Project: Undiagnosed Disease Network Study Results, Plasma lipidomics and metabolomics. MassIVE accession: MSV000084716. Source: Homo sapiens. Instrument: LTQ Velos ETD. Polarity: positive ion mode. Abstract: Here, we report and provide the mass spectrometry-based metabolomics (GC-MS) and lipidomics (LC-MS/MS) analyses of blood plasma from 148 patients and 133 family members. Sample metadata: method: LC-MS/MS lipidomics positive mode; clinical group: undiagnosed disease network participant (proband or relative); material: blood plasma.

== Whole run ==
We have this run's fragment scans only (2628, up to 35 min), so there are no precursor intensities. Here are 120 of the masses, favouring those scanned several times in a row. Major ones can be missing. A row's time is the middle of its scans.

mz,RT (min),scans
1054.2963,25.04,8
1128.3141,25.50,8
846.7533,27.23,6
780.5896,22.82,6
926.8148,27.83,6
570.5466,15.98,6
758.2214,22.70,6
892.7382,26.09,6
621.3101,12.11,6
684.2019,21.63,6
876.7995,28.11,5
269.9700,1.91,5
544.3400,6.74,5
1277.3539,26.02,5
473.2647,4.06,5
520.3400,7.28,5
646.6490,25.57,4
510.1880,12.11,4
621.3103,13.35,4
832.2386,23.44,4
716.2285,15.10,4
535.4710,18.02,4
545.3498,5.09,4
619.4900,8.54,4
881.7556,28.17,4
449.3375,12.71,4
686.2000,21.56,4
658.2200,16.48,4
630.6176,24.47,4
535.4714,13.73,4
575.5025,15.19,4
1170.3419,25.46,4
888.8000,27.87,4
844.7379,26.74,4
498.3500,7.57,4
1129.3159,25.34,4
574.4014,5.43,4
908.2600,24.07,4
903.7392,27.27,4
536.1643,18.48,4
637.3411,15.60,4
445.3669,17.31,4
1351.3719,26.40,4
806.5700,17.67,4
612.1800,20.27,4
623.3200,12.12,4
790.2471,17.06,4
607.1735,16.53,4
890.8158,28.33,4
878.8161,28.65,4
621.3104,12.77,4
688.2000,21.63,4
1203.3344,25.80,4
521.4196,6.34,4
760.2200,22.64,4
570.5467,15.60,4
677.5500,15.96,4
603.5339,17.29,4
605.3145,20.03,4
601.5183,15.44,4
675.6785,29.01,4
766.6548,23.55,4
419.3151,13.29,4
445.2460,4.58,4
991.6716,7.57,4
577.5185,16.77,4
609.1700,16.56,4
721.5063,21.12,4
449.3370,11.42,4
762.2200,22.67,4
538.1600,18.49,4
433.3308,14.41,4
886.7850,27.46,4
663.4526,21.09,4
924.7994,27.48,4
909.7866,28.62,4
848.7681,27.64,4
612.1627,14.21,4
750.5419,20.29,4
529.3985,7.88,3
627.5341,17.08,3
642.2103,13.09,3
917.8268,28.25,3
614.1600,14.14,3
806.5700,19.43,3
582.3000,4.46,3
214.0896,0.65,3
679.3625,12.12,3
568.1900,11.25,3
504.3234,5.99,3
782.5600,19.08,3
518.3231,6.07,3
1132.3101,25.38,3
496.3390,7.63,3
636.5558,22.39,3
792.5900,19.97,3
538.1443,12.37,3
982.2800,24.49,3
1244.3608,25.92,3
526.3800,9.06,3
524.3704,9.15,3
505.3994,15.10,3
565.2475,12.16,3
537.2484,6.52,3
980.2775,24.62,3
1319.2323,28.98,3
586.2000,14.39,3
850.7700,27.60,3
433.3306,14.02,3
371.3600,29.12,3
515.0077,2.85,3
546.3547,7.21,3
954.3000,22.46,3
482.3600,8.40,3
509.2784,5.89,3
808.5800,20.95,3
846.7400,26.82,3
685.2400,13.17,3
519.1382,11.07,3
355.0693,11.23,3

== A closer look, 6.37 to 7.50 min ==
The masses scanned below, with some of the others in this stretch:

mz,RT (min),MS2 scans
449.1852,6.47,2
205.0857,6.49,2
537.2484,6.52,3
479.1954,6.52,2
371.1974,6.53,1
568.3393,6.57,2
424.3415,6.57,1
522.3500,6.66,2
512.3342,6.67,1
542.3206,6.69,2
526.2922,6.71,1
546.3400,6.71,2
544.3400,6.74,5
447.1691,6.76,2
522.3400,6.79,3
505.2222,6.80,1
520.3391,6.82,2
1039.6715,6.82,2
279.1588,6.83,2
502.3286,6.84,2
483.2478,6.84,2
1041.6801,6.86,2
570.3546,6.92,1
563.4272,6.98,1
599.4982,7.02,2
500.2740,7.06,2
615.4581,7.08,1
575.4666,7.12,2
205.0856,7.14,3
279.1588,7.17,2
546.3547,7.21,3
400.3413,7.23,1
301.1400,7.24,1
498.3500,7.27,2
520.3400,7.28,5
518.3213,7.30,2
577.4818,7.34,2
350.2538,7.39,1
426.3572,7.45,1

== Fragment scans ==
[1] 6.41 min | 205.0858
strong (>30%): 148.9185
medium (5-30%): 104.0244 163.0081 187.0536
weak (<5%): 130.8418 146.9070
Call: Best ion formula, uncertain: C12H13O3+. A better scan would help confirm this. Much of the strong signal is not assigned to this ion.

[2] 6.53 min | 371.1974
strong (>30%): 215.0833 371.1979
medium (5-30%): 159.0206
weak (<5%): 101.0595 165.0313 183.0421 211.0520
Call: Reads as metal adduct ion.

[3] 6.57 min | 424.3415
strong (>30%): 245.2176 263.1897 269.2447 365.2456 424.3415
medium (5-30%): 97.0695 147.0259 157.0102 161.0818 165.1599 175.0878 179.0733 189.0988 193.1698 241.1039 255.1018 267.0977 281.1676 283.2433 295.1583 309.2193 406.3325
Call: Best ion formula, uncertain: C25H46NO4+. A better scan would help confirm this. Much of the strong signal is not assigned to this ion.

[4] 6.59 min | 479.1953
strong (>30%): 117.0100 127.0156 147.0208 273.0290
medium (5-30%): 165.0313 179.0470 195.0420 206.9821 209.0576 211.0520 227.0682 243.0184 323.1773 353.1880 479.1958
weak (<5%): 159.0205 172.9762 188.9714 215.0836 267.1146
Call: Ion C21H37O8P2+, likely [M+H]+ of C21H36O8P2; structure open.
Assigned peaks: 127.0156 C2H8O4P+ | 147.0208 C5H8O3P+ | 159.0205 C6H8O3P+ | 165.0313 C5H10O4P+ | 179.0470 C6H12O4P+ | 195.0420 C6H12O5P+ | 206.9821 C2H9O7P2+ | 209.0576 C7H14O5P+ | 211.0520 C10H12O3P+ | 243.0184 C6H13O6P2+ | 273.0290 C7H15O7P2+ | 323.1773 C18H28O3P+ | 353.1880 C19H30O4P+ | 479.1958 C21H37O8P2+ precursor
Ranked candidates for C21H36O8P2 [M+H]+: COP(=O)(OC)OCC1(CO)COP(Oc2ccc(C(C)(C)C)cc2C(C)(C)C)OC1 (in silico) (13%) | none of these (87%)

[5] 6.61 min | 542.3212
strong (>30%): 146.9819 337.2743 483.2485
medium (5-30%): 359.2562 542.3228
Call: Ion C26H50NNaO7P+, likely [M+Na]+ of C26H50NO7P; structure open. Class: Glycerophospholipids.
Assigned peaks: 146.9819 C2H5NaO4P+ | 337.2743 C21H37O3+ | 359.2562 C21H36NaO3+ | 483.2485 C23H41NaO7P+ (C3H9N lost) | 542.3228 C26H50NNaO7P+ precursor

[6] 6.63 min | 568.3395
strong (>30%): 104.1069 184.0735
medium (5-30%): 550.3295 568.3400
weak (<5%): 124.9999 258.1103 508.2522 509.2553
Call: LPC 22:6, C30H50NO7P, [M+H]+; lysophosphatidylcholine by its class-specific fragments.
Assigned peaks: 104.1069 C5H14NO+ | 184.0735 C5H15NO4P+ | 550.3295 C30H49NO6P+ (H2O lost) | 568.3400 C30H51NO7P+ precursor

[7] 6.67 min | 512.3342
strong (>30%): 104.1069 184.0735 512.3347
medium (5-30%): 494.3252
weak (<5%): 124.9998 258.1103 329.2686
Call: Tentatively the lipid LPC 16:0;O (C24H50NO8P, [M+H]+).
Assigned peaks: 104.1069 C5H14NO+ | 184.0735 C5H15NO4P+ | 258.1103 C8H21NO6P+ | 494.3252 C24H49NO7P+ (H2O lost) | 512.3347 C24H51NO8P+ precursor

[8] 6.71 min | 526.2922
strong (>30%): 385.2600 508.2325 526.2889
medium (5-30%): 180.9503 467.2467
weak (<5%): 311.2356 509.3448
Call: Best ion formula, uncertain: C27H45NO7P+. A better scan would help confirm this. Much of the strong signal is not assigned to this ion.

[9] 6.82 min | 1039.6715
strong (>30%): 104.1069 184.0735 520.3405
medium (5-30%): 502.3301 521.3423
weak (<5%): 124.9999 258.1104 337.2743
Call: Best ion formula, uncertain: C52H101N2O14P2+. Class: Glycerophospholipids.
Assigned peaks: 104.1069 C5H14NO+ | 184.0735 C5H15NO4P+

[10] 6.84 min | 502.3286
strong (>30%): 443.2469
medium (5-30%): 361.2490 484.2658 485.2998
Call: Best ion formula, uncertain: C26H49NO6P+. A better scan would help confirm this.

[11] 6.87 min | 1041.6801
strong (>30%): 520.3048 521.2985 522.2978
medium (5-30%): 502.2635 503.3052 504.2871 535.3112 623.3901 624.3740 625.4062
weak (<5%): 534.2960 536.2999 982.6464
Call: Best ion formula, uncertain: C52H101N2O14P2+. The selected precursor is its M+2 isotope peak.

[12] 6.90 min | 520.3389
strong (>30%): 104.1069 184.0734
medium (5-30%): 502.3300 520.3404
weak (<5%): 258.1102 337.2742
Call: [M+H]+ of LPC 18:2, C26H50NO7P (rule-based lipid annotation).
Assigned peaks: 104.1069 C5H14NO+ | 184.0734 C5H15NO4P+ | 502.3300 C26H49NO6P+ (H2O lost) | 520.3404 C26H51NO7P+ precursor

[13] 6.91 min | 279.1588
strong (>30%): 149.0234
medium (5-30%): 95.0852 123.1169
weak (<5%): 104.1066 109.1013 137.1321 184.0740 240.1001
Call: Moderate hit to Dibutyl phthalate, CCCCOC(=O)c1ccccc1C(=O)OCCCC; C16H22O4 as [M+H]+. The formula is firmer than the structure. Belongs to Benzene and substituted derivatives.
Assigned peaks: 95.0852 C7H11+ | 109.1013 C8H13+ | 123.1169 C9H15+ | 137.1321 C10H17+ | 149.0234 C8H5O3+

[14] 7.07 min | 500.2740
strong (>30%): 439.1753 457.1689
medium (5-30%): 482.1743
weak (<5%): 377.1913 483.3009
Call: Ion formula C23H44NNaO7P+; adduct and structure open. A better scan would help confirm this. Much of the strong signal is not assigned to this ion.

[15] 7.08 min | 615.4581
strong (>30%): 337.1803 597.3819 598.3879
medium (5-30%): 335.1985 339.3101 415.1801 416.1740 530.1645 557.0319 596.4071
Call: Ion formula C36H64NaO6+; adduct and structure open. A better scan would help confirm this.

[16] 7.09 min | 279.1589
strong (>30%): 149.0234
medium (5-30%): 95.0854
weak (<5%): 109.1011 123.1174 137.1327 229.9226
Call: [M+H]+ of C16H22O4; a weak lead is Dibutyl phthalate, CCCCOC(=O)c1ccccc1C(=O)OCCCC or something close to it. Class: Benzene and substituted derivatives.
Assigned peaks: 95.0854 C7H11+ | 149.0234 C8H5O3+

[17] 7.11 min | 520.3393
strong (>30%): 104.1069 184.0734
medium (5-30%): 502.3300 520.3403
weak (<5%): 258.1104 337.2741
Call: LPC 18:2, C26H50NO7P, [M+H]+; lysophosphatidylcholine by its class-specific fragments.
Assigned peaks: 104.1069 C5H14NO+ | 184.0734 C5H15NO4P+ | 502.3300 C26H49NO6P+ (H2O lost) | 520.3403 C26H51NO7P+ precursor

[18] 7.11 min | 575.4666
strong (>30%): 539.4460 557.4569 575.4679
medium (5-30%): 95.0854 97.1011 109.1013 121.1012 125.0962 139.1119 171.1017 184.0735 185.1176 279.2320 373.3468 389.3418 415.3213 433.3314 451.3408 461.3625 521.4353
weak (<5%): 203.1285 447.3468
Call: Best ion formula, uncertain: C36H63O5+.
Assigned peaks: 95.0854 C7H11+ | 97.1011 C7H13+ | 109.1013 C8H13+ | 121.1012 C9H13+ | 125.0962 C8H13O+ | 139.1119 C9H15O+ | 171.1017 C9H15O3+ | 185.1176 C10H17O3+ | 203.1285 C10H19O4+ | 279.2320 C18H31O2+ | 373.3468 C26H45O+ | 389.3418 C26H45O2+ | 415.3213 C27H43O3+ | 433.3314 C27H45O4+ | 447.3468 C28H47O4+ | 451.3408 C27H47O5+ | 461.3625 C29H49O4+ | 521.4353 C36H57O2+ (3 H2O lost) | 539.4460 C36H59O3+ (2 H2O lost) | 557.4569 C36H61O4+ (H2O lost) | 575.4679 C36H63O5+ precursor

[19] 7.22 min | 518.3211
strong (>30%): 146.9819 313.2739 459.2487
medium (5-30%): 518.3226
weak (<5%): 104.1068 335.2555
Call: Tentatively the lipid LPC 16:0 (C24H50NO7P, [M+Na]+).
Assigned peaks: 146.9819 C2H5NaO4P+ | 313.2739 C19H37O3+ | 459.2487 C21H41NaO7P+ (C3H9N lost) | 518.3226 C24H50NNaO7P+ precursor

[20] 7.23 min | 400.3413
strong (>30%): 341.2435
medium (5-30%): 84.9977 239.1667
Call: Best ion formula, uncertain: C23H46NO4+. Much of the strong signal is not assigned to this ion.

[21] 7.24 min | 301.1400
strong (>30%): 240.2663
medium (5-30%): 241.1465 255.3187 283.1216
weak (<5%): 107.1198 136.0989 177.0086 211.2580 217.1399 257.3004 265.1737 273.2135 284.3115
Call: Ion formula C16H22NaO4+; adduct and structure open. This ion alone may not settle the call. Much of the strong signal is not assigned to this ion.

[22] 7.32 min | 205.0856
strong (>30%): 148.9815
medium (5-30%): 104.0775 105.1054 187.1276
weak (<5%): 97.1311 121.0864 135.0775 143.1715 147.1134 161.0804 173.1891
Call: Best ion formula, uncertain: C12H13O3+. A better scan would help confirm this. Much of the strong signal is not assigned to this ion.

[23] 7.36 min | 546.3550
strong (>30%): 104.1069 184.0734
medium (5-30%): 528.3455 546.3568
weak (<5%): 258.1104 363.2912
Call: Fragments are those of a lysophosphatidylcholine. Mass fits LPC 20:3, C28H52NO7P, as [M+H]+.
Assigned peaks: 104.1069 C5H14NO+ | 184.0734 C5H15NO4P+ | 528.3455 C28H51NO6P+ (H2O lost) | 546.3568 C28H53NO7P+ precursor

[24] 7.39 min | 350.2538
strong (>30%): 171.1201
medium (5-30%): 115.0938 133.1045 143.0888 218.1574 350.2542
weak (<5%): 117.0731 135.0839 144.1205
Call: Ranked ion formulas (unconfirmed): C18H40NOS2+ 0.18. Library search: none.

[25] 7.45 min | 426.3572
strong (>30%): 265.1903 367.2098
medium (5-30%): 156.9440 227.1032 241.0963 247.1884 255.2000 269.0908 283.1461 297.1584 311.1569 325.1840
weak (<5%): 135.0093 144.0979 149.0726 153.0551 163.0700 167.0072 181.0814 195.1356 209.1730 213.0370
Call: Best ion formula, uncertain: C25H48NO4+. A better scan would help confirm this. Much of the strong signal is not assigned to this ion.

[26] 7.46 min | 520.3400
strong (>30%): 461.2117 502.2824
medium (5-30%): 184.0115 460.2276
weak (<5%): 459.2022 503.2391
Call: Ion formula C26H51NO7P+; adduct and structure open. A better scan would help confirm this. Much of the strong signal is not assigned to this ion.

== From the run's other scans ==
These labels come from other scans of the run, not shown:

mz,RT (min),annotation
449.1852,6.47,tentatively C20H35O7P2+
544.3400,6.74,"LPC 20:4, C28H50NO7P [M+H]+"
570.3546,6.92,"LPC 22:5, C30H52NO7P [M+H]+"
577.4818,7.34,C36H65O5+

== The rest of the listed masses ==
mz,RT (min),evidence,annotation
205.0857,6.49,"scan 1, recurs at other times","tentatively C12H13O3+ (the spectrum may be mixed) (perhaps background, or a peak's tail)"
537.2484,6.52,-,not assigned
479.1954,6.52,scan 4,probably C21H36O8P2 [M+H]+
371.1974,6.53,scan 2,probably a metal adduct ion
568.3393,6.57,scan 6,"LPC 22:6, C30H50NO7P [M+H]+"
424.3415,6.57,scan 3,tentatively C25H46NO4+ (the spectrum may be mixed)
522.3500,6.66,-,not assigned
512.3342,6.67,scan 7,"tentatively LPC 16:0;O, C24H50NO8P [M+H]+"
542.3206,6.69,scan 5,probably C26H50NO7P [M+Na]+
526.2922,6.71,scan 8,tentatively C27H45NO7P+ (the spectrum may be mixed)
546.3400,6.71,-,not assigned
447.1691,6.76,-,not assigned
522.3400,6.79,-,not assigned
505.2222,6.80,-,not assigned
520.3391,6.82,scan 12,"LPC 18:2, C26H50NO7P [M+H]+"
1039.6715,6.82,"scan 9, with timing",probably [2M+H]+ of the molecule that gives 520.3391 (LPC 18:2)
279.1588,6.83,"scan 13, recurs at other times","tentatively Dibutyl phthalate or an isomer, C16H22O4 [M+H]+, usually a lab contaminant (perhaps background, or a peak's tail)"
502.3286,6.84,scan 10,tentatively C26H49NO6P+
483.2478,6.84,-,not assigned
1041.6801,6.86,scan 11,perhaps an isotope peak of C52H101N2O14P2+
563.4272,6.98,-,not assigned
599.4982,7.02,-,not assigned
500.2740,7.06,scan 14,probably C23H44NNaO7P+ (the spectrum may be mixed)
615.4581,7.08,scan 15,probably C36H64NaO6+
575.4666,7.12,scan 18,tentatively C36H63O5+
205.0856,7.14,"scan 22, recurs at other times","tentatively C12H13O3+ (the spectrum may be mixed) (perhaps background, or a peak's tail)"
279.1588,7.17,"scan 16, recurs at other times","tentatively Dibutyl phthalate or an isomer, C16H22O4 [M+H]+, usually a lab contaminant (perhaps background, or a peak's tail)"
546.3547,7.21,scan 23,"LPC 20:3, C28H52NO7P [M+H]+"
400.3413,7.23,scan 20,tentatively C23H46NO4+ (the spectrum may be mixed)
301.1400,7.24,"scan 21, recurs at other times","probably C16H22NaO4+ (the spectrum may be mixed) (perhaps background, or a peak's tail)"
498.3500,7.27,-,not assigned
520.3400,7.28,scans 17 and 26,"LPC 18:2, C26H50NO7P [M+H]+"
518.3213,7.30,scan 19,"tentatively LPC 16:0, C24H50NO7P [M+Na]+"
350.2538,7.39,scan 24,not assigned
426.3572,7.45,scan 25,tentatively C25H48NO4+ (the spectrum may be mixed)

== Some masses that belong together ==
- At 6.82 min, 2 masses probably come from one molecule, LPC 18:2 (C26H50NO7P): 520.3391 [M+H]+ and 1039.6715 [2M+H]+.